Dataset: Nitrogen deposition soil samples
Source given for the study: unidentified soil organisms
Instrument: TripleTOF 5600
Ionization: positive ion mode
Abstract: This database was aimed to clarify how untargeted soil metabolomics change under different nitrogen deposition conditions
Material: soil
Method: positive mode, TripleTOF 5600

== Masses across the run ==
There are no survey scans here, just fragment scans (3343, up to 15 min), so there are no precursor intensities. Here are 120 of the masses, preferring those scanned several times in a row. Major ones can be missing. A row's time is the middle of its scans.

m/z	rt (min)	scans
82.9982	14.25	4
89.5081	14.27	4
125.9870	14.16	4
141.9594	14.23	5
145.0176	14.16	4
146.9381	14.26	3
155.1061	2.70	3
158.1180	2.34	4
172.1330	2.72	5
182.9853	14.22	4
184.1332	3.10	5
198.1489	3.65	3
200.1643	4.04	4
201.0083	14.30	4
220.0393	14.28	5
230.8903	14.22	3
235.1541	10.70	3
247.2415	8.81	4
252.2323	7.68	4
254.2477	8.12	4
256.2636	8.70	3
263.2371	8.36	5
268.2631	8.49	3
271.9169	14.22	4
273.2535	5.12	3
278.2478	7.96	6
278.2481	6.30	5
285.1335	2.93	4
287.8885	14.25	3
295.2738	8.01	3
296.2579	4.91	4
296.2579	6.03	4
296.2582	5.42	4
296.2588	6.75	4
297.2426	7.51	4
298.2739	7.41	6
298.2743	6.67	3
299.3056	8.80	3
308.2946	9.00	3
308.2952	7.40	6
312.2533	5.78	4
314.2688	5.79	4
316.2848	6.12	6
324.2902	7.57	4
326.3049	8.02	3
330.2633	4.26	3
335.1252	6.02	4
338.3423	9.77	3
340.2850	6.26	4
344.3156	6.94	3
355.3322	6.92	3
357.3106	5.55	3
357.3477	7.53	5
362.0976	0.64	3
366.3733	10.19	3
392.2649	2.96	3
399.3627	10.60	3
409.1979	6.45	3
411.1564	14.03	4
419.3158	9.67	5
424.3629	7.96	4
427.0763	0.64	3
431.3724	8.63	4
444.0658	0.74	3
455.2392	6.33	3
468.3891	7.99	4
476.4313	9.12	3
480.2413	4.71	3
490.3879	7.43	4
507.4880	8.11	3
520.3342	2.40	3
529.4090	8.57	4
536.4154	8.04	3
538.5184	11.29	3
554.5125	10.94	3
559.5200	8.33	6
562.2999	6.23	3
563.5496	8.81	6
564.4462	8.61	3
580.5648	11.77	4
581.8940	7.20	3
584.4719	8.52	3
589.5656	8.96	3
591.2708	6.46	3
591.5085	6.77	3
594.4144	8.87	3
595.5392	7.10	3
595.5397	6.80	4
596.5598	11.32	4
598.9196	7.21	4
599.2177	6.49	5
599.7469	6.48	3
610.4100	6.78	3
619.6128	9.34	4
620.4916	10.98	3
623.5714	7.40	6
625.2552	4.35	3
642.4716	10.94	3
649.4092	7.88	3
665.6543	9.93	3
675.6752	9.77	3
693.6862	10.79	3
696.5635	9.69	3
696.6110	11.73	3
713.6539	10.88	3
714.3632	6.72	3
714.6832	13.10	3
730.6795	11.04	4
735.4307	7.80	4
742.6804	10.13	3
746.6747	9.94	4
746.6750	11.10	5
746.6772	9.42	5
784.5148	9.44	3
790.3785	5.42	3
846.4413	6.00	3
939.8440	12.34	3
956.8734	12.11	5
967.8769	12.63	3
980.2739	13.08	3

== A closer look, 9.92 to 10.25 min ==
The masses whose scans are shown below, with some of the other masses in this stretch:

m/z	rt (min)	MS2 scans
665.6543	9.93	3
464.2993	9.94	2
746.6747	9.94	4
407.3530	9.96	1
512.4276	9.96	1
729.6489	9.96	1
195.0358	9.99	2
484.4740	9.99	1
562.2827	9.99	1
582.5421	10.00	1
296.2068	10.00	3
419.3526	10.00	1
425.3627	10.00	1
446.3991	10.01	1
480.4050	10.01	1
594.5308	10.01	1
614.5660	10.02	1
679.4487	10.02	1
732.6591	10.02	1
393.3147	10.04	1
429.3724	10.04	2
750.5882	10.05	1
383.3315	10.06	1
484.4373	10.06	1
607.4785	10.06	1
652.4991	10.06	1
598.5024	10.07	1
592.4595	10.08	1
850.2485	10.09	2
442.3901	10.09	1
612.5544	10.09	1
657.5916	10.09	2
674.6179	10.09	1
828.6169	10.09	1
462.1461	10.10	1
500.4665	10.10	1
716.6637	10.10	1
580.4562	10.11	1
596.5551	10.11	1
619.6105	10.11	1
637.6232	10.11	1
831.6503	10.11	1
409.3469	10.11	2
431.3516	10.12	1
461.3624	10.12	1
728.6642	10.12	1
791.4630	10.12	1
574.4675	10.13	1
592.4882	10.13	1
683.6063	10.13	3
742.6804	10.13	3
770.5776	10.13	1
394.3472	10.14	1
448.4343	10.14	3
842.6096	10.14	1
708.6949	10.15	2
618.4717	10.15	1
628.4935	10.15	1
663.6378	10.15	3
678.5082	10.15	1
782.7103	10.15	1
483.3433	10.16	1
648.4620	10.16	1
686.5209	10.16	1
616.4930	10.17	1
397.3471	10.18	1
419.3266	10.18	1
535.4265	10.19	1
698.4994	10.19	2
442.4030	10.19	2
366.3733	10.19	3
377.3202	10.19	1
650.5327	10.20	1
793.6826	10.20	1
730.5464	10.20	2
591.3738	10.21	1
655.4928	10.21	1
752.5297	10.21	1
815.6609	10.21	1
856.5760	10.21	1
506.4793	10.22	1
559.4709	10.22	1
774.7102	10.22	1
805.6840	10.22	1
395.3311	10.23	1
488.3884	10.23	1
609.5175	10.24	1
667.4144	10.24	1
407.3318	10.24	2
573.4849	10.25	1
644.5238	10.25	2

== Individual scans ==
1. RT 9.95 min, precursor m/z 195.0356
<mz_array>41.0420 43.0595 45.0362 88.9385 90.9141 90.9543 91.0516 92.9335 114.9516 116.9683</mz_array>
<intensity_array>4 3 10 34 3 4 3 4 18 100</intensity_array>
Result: Likely inorganic or metal-containing ion.

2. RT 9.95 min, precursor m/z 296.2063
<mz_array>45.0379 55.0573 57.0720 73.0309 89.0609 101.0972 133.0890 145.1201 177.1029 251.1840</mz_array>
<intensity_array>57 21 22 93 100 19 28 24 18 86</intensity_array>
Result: Precursor loses CH3NO to 251.1840. By mass alone: 101.0972 C6H13O+, 89.0609 C4H9O2+. Possible markers: 89.0609 (polyethylene glycol unit). No formula scored well. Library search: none.

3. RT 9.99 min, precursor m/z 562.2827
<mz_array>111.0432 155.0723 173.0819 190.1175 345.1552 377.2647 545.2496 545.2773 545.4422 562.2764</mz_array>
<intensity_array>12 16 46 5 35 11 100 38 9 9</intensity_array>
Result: Tentative composition C26H44NO12+.

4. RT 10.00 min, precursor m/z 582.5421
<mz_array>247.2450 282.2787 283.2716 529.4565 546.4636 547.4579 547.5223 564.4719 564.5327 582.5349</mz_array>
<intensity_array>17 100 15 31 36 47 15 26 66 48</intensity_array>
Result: Precursor loses H2O to 564.5327. No formula scored well. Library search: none.

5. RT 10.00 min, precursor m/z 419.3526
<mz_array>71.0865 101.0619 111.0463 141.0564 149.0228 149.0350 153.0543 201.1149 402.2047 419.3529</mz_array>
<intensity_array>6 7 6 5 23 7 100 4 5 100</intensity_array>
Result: Tentative composition C27H47O3+. The call may need more than this one scan.
Possible structures for C27H46O3 [M+H]+ (probability):
  7alpha,25-dihydroxycholesterol, CC(CCCC(C)(C)O)C1CCC2C3C(O)C=C4CC(O)CCC4(C)C3CCC12C 0.07
  cholestan-6-oxo-3,5-diol (LMST01010126), CC(C)CCCC(C)C1CCC2C3CC(=O)C4(O)CC(O)CCC4(C)C3CCC12C 0.06
  CC(C)CCCC(C)C1CCC2C3C=CC4(OO)CC(O)CCC4(C)C3CCC12C 0.03
  cholest-5-ene-3beta,7alpha,26-triol, CC(CO)CCCC(C)C1CCC2C3C(O)C=C4CC(O)CCC4(C)C3CCC12C 0.03
  CC(C)CCCC(C)C1CCC2C3C(O)C=C4CC(O)C(O)CC4(C)C3CCC12C 0.03
  other 0.78
Peak assignments:
  71.0865 C5H11+
  153.0543 C8H9O3+
  419.3529 C27H47O3+ (precursor)

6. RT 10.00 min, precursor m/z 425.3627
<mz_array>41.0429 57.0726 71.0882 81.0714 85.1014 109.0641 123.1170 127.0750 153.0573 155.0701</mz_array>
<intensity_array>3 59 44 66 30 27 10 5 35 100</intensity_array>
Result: DINCH, C26H48O4, [M+H]+, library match (level 2). SMILES CC(C)CCCCCCOC(=O)C1CCCCC1C(=O)OCCCCCCC(C)C.
Peak assignments:
  85.1014 C6H13+ (piece *CCCC(C)C)
  109.0641 C7H9O+
  127.0750 C7H11O2+
  155.0701 C8H11O3+

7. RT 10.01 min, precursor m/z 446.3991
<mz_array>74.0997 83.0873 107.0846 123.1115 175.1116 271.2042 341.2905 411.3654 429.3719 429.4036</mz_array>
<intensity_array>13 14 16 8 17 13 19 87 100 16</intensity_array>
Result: The ion is C29H52NO2+.

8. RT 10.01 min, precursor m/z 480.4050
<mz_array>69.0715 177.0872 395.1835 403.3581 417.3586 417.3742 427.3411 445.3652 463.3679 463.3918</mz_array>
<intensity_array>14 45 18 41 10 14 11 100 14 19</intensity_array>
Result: Tentative composition C29H54NO4+.
Peak assignments:
  403.3581 C27H47O2+ loss of C2H7NO2
  417.3586 C27H47NO2+•
  417.3742 C28H49O2+ loss of CH5NO2
  445.3652 C29H49O3+ loss of H2O + NH3

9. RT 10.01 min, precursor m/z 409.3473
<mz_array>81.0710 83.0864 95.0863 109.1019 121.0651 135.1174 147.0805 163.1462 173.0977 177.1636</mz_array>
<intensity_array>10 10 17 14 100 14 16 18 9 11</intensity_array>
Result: Ion C29H45O+, likely [M+H]+ of C29H44O; structure open. Class: Steroids and steroid derivatives.
Possible structures for C29H44O [M+H]+ (probability):
  C=C(C)C(CC)CCC(C)C1CCC2C3CCC4=CC(=O)C=CC4(C)C3CCC12C (in silico) 0.14
  other 0.86
Peak assignments:
  81.0710 C6H9+
  83.0864 C6H11+
  95.0863 C7H11+
  109.1019 C8H13+
  121.0651 C8H9O+
  135.1174 C10H15+
  147.0805 C10H11O+
  177.1636 C13H21+

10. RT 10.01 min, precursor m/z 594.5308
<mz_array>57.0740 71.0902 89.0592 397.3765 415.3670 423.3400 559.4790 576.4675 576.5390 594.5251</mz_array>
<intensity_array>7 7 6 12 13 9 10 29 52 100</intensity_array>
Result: By mass alone: 89.0592 C4H9O2+. No formula scored well. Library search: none.

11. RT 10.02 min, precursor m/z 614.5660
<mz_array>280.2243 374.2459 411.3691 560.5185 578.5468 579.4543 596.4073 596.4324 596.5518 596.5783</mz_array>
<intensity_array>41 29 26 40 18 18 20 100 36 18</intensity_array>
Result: Precursor loses 2 H2O to 578.5468. No formula scored well. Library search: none.

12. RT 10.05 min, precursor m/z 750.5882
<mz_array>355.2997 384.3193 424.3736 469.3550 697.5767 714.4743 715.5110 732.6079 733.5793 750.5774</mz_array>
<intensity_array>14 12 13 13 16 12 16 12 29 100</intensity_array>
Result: Tentative composition C44H80NO8+.

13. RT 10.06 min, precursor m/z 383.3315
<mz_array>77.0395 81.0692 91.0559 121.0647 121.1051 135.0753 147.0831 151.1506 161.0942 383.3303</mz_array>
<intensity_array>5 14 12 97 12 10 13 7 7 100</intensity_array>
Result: Tentative composition C27H43O+. The call may need more than this one scan.
Peak assignments:
  77.0395 C6H5+
  81.0692 C6H9+
  121.0647 C8H9O+
  383.3303 C27H43O+ (precursor)

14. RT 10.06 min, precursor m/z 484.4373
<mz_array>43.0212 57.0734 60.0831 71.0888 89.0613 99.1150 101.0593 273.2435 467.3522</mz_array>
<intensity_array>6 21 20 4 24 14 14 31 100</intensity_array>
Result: Tentative composition C29H58NO4+.

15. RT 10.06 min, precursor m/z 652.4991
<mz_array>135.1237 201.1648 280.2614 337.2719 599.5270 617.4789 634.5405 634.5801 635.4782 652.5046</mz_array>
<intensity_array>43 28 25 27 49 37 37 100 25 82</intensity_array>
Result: No formula scored well. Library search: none.

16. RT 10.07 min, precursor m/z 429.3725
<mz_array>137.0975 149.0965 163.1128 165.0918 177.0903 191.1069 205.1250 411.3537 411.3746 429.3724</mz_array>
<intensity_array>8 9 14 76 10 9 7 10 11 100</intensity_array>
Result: The ion is C29H49O2+.
Peak assignments:
  149.0965 C10H13O+
  163.1128 C11H15O+
  165.0918 C10H13O2+
  177.0903 C11H13O2+
  191.1069 C12H15O2+
  429.3724 C29H49O2+ (precursor)

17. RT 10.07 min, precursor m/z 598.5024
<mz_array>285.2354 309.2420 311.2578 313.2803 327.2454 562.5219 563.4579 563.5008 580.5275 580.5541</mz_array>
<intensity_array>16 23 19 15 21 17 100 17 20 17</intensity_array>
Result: Tentative composition C35H68NO6+. A better scan would help confirm this.

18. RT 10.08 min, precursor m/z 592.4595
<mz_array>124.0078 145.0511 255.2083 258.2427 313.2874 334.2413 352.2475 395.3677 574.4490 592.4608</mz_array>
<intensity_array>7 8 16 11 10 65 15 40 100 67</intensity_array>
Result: Tentative composition C32H66NO6S+.
Possible structures for C32H65NO6S [M+H]+ (probability):
  CC(C)CCCCCCCCCCCC(O)C(CS(=O)(=O)O)NC(=O)C(O)CCCCCCCCCCC(C)C 0.49
  other 0.51
Peak assignments:
  258.2427 C15H32NO2+
  313.2874 C23H37+
  334.2413 C17H36NO3S+
  395.3677 C29H47+
  574.4490 C32H64NO5S+ loss of H2O
  592.4608 C32H66NO6S+ (precursor)

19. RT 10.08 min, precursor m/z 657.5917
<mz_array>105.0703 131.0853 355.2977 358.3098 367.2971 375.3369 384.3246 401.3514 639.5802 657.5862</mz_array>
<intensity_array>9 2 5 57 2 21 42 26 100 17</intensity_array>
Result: Tentative composition C42H77N2O3+. Class: Fatty Acyls.
Peak assignments:
  105.0703 C8H9+
  358.3098 C24H40NO+
  375.3369 C24H43N2O+
  384.3246 C26H42NO+
  401.3514 C26H45N2O+
  639.5802 C42H75N2O2+ loss of H2O
  657.5862 C42H77N2O3+ (precursor)

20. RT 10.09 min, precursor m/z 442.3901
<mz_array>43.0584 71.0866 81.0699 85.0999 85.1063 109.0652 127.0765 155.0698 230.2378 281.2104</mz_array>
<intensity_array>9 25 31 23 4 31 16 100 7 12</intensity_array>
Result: Comes out with scan 6, and together they fit one molecule, C26H48O4, as [M+H]+ there and [M+NH4]+ here. [M+NH4]+ of C26H48O4; best candidate, uncertain: DINCH, CC(C)CCCCCCOC(=O)C1CCCCC1C(=O)OCCCCCCC(C)C. Class: Fatty Acyls.
Possible structures for C26H48O4 [M+NH4]+ (probability):
  DINCH, CC(C)CCCCCCOC(=O)C1CCCCC1C(=O)OCCCCCCC(C)C 0.64
  bis(3,5,5-trimethylhexyl) cyclohexane-1,2-dicarboxylate, CC(CCOC(=O)C1CCCCC1C(=O)OCCC(C)CC(C)(C)C)CC(C)(C)C 0.10
  dinonyl cyclohexane-1,2-dicarboxylate, CCCCCCCCCOC(=O)C1CCCCC1C(=O)OCCCCCCCCC 0.05
  bis(2,6-dimethylheptyl) cyclohexane-1,2-dicarboxylate, CC(C)CCCC(C)COC(=O)C1CCCCC1C(=O)OCC(C)CCCC(C)C 0.04
  bis(4-methyloctyl) (1R,2S)-cyclohexane-1,2-dicarboxylate, CCCCC(C)CCCOC(=O)C1CCCCC1C(=O)OCCCC(C)CCCC 0.04
  other 0.13
Peak assignments:
  71.0866 C5H11+
  81.0699 C6H9+
  109.0652 C7H9O+
  127.0765 C7H11O2+
  155.0698 C8H11O3+

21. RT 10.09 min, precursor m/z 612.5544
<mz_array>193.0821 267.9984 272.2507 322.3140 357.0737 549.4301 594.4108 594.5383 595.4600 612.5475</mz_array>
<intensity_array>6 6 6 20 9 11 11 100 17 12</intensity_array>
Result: Tentative composition C37H74NO5+.

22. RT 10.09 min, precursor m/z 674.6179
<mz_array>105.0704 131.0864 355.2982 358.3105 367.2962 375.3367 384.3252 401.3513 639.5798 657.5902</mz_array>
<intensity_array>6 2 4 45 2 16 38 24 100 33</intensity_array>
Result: Tentative composition C42H80N3O3+. Another ion of the same compound would help confirm this.
Peak assignments:
  105.0704 C8H9+
  358.3105 C24H40NO+
  375.3367 C24H43N2O+
  401.3513 C26H45N2O+
  639.5798 C42H75N2O2+ loss of H2O + NH3
  657.5902 C42H77N2O3+ loss of NH3

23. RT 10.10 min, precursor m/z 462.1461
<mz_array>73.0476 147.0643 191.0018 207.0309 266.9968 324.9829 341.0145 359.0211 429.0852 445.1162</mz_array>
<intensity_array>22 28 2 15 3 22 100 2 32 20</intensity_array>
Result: Likely siloxane background ion.

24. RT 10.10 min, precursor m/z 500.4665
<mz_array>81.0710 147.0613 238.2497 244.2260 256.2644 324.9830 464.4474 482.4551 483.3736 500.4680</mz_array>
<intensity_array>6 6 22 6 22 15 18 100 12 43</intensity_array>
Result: Tentatively the lipid Cer 30:0;O3 (C30H61NO4, [M+H]+). A better scan would help confirm this.
Peak assignments:
  81.0710 C6H9+
  244.2260 C14H30NO2+
  256.2644 C16H34NO+
  464.4474 C30H58NO2+ loss of 2 H2O
  482.4551 C30H60NO3+ loss of H2O
  500.4680 C30H62NO4+ (precursor)

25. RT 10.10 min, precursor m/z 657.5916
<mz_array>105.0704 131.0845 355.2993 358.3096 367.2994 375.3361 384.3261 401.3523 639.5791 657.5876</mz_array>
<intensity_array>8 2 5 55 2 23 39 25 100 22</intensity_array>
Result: Tentative composition C42H77N2O3+. Class: Fatty Acyls.
Peak assignments:
  105.0704 C8H9+
  355.2993 C25H39O+
  358.3096 C24H40NO+
  375.3361 C24H43N2O+
  384.3261 C26H42NO+
  401.3523 C26H45N2O+
  639.5791 C42H75N2O2+ loss of H2O
  657.5876 C42H77N2O3+ (precursor)

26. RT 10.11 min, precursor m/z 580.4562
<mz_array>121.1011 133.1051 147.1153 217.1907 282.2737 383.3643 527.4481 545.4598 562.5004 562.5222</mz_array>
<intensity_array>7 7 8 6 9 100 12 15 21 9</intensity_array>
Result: The ion is C34H62NO6+.

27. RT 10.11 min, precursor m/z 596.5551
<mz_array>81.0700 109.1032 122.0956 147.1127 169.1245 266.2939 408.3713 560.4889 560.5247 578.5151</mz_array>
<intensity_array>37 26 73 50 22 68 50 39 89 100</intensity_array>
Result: By mass alone: 147.1127 C6H15N2O2+, 81.0700 C6H9+. No formula scored well. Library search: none.

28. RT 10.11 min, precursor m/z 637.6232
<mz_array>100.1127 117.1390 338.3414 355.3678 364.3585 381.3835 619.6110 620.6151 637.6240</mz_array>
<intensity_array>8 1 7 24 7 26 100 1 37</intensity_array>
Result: The ion is C40H81N2O3+. Class: Fatty Acyls.
Peak assignments:
  100.1127 C6H14N+
  338.3414 C22H44NO+
  355.3678 C22H47N2O+
  364.3585 C24H46NO+
  381.3835 C24H49N2O+
  619.6110 C40H79N2O2+ loss of H2O
  637.6240 C40H81N2O3+ (precursor)

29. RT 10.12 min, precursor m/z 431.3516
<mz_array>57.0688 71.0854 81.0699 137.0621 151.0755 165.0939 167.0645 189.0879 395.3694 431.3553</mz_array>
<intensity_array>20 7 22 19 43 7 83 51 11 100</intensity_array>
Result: Tentative composition C28H47O3+.

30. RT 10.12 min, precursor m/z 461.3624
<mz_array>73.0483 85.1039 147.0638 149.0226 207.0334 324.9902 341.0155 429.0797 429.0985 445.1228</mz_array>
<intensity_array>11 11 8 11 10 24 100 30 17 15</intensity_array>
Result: Likely siloxane background ion.

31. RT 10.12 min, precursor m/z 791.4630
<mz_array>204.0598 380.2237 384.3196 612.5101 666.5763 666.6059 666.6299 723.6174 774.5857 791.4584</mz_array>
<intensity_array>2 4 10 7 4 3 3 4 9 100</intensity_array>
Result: No formula scored well. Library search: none.

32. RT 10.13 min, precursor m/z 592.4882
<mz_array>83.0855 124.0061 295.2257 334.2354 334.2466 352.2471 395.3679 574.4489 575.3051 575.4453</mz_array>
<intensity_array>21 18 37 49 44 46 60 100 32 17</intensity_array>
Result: By mass alone: 83.0855 C6H11+. No formula scored well. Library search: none.

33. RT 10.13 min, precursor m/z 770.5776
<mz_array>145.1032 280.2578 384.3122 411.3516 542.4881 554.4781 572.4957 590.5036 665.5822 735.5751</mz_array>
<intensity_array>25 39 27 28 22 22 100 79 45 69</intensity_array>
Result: Tentatively the lipid HexCer 37:3;O4 (C43H79NO10, [M+H]+).
Peak assignments:
  384.3122 C22H42NO4+
  411.3516 C28H45NO+•
  554.4781 C33H64NO5+
  572.4957 C41H64O+•
  590.5036 C33H68NO7+

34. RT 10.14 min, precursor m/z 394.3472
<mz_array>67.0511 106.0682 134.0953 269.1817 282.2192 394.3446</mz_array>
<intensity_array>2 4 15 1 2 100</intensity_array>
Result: Tentative composition C28H44N+. A better scan would help confirm this.

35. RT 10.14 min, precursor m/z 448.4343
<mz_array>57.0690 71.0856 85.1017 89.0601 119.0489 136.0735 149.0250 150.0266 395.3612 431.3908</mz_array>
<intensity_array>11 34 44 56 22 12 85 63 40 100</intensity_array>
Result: Tentative composition C26H58NO4+. A better scan would help confirm this.

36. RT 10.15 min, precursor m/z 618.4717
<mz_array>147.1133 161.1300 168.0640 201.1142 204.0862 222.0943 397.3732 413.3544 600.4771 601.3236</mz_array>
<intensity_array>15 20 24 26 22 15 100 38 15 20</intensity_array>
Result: [M+H]+ of C37H63NO6; a weak lead is CCC(CCC(C)C1CCC2C3CC=C4CC(OC5OC(CO)C(O)C(O)C5NC(C)=O)CCC4(C)C3CCC12C)C(C)C or something close to it. Class: Steroids and steroid derivatives. A better scan would help confirm this.
Possible structures for C37H63NO6 [M+H]+ (probability):
  CCC(CCC(C)C1CCC2C3CC=C4CC(OC5OC(CO)C(O)C(O)C5NC(C)=O)CCC4(C)C3CCC12C)C(C)C 0.34
  other 0.66
Peak assignments:
  201.1142 C13H15NO+•
  204.0862 C8H14NO5+
  397.3732 C28H47N+•

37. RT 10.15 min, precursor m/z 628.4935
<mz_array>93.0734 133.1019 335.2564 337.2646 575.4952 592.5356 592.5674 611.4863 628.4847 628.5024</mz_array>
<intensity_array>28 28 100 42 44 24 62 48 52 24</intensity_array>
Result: Tentative composition C39H66NO5+.

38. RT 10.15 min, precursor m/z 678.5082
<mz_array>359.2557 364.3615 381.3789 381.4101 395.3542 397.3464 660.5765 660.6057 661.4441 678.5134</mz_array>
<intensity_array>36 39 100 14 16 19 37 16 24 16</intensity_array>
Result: Tentative composition C43H68NO5+. A better scan would help confirm this.

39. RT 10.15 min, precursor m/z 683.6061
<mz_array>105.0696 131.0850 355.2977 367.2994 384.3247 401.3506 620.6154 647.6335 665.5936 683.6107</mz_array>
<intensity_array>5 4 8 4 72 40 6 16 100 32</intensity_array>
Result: Precursor loses H2O to 665.5936. Formula candidates: C39H79N4O5+, score 0.34. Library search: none.

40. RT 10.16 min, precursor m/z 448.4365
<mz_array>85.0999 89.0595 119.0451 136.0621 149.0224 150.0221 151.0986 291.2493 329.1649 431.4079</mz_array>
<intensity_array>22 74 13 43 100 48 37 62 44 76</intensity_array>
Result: Tentative composition C26H58NO4+.

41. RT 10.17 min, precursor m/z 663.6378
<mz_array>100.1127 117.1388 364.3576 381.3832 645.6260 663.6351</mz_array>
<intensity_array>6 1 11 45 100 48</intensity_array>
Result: Ion C42H83N2O3+, likely [M+H]+ of C42H82N2O3; structure open. Class: Fatty Acyls.
Possible structures (probability):
  CCCCCCC(O)CCCCCCCCCCC(=O)NCCCCCCNC(=O)CCCCCCCCCCC(O)CCCCCC as [M+H-H2O]+ 0.06
  CCCCCCCCC=CCCCCCCCC(=O)NCCCCCCNC(=O)CCCCCCCCCCC(O)CCCCCC as [M+H]+ (in silico) 0.06
  other 0.88
Peak assignments:
  100.1127 C6H14N+
  364.3576 C24H46NO+
  381.3832 C24H49N2O+
  645.6260 C42H81N2O2+ loss of H2O
  663.6351 C42H83N2O3+ (precursor)

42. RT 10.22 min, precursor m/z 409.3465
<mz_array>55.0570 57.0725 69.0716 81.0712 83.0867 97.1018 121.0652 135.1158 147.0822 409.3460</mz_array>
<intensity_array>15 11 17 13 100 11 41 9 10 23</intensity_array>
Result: [M+H]+ of C29H44O; best candidate, uncertain: CCC(C=CC(C)C1CCC2C3CCC4=CC(=O)C=CC4(C)C3CCC12C)C(C)C. Class: Steroids and steroid derivatives.
Possible structures for C29H44O [M+H]+ (probability):
  CCC(C=CC(C)C1CCC2C3CCC4=CC(=O)C=CC4(C)C3CCC12C)C(C)C 0.58
  CCC(C=CC(C)C1CCC2C3CC(=O)C4=CC=CCC4(C)C3CCC12C)C(C)C 0.06
  CCC(C=CC(C)C1CCC2C3CCC4=CC=CC(=O)C4(C)C3CCC12C)C(C)C 0.05
  other 0.31
Peak assignments:
  83.0867 C6H11+
  97.1018 C7H13+
  121.0652 C8H9O+
  409.3460 C29H45O+ (precursor)

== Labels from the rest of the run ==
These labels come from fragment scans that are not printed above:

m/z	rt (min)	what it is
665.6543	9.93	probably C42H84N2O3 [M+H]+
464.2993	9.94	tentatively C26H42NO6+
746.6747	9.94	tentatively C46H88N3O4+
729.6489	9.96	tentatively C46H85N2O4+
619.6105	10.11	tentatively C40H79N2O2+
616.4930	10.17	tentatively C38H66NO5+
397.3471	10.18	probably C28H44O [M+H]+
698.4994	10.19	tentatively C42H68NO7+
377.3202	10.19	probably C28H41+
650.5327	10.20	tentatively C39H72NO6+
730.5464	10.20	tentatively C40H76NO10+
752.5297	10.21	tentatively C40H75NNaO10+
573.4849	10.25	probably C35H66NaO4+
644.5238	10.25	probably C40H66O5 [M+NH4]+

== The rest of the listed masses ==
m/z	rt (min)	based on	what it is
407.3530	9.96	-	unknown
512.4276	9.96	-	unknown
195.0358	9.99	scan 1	probably an inorganic or metal-containing ion
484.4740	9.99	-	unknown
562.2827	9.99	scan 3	tentatively C26H44NO12+
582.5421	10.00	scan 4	unknown
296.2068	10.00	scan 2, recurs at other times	unknown (perhaps background, or a peak's tail)
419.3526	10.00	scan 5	tentatively C27H47O3+
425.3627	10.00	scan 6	putatively DINCH, C26H48O4 [M+H]+, usually a lab contaminant
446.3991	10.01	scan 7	probably C29H52NO2+
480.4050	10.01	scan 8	tentatively C29H54NO4+
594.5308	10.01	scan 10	unknown
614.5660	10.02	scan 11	unknown
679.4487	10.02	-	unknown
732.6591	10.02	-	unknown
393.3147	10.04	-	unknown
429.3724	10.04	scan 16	C29H49O2+
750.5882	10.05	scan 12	tentatively C44H80NO8+
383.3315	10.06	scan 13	tentatively C27H43O+
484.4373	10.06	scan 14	tentatively C29H58NO4+
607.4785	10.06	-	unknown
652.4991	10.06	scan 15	unknown
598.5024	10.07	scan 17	tentatively C35H68NO6+
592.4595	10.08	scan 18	tentatively C32H66NO6S+
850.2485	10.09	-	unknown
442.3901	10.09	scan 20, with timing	probably [M+NH4]+ of the molecule that gives 425.3627 (putatively DINCH), usually a lab contaminant
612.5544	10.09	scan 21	tentatively C37H74NO5+
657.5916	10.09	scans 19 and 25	tentatively C42H77N2O3+
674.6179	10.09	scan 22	tentatively C42H80N3O3+
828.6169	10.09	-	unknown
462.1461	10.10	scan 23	probably a siloxane background ion
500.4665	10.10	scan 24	tentatively Cer 30:0;O3, C30H61NO4 [M+H]+
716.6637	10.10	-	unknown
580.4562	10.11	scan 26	probably C34H62NO6+
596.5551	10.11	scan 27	unknown
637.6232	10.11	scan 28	C40H81N2O3+
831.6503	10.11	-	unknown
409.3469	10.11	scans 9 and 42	tentatively CCC(C=CC(C)C1CCC2C3CCC4=CC(=O)C=CC4(C)C3CCC12C)C(C)C, C29H44O [M+H]+
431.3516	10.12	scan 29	tentatively C28H47O3+
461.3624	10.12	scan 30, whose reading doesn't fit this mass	unknown
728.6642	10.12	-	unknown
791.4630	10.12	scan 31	unknown
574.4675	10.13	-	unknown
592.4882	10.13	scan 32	unknown
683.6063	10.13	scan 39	unknown
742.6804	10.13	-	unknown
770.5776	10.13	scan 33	tentatively HexCer 37:3;O4, C43H79NO10 [M+H]+
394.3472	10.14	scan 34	tentatively C28H44N+
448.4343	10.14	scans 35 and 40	tentatively C26H58NO4+
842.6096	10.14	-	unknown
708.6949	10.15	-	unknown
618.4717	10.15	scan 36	tentatively CCC(CCC(C)C1CCC2C3CC=C4CC(OC5OC(CO)C(O)C(O)C5NC(C)=O)CCC4(C)C3CCC12C)C(C)C or an isomer, C37H63NO6 [M+H]+
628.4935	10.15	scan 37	tentatively C39H66NO5+
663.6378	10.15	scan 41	probably C42H82N2O3 [M+H]+
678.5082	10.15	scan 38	tentatively C43H68NO5+
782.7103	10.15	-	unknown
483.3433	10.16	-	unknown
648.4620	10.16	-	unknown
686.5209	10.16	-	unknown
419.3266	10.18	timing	probably [M+Na]+ of the molecule that gives 397.3471 (C28H44O)
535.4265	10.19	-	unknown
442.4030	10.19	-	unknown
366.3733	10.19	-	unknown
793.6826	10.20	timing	probably [2M+H]+ of the molecule that gives 397.3471 (C28H44O)
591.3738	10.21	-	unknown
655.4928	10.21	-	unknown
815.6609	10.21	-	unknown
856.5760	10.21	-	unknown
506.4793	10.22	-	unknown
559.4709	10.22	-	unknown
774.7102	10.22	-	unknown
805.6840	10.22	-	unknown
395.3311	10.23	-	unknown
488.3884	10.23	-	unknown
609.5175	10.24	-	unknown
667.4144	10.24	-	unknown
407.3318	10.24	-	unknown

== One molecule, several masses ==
- At 10.00 min, 2 masses probably come from one molecule, putatively DINCH (C26H48O4), usually a lab contaminant: 425.3627 [M+H]+ and 442.3901 [M+NH4]+.
- At 10.18 min, 3 masses probably come from one molecule, C28H44O: 397.3471 [M+H]+, 419.3266 [M+Na]+ and 793.6826 [2M+H]+.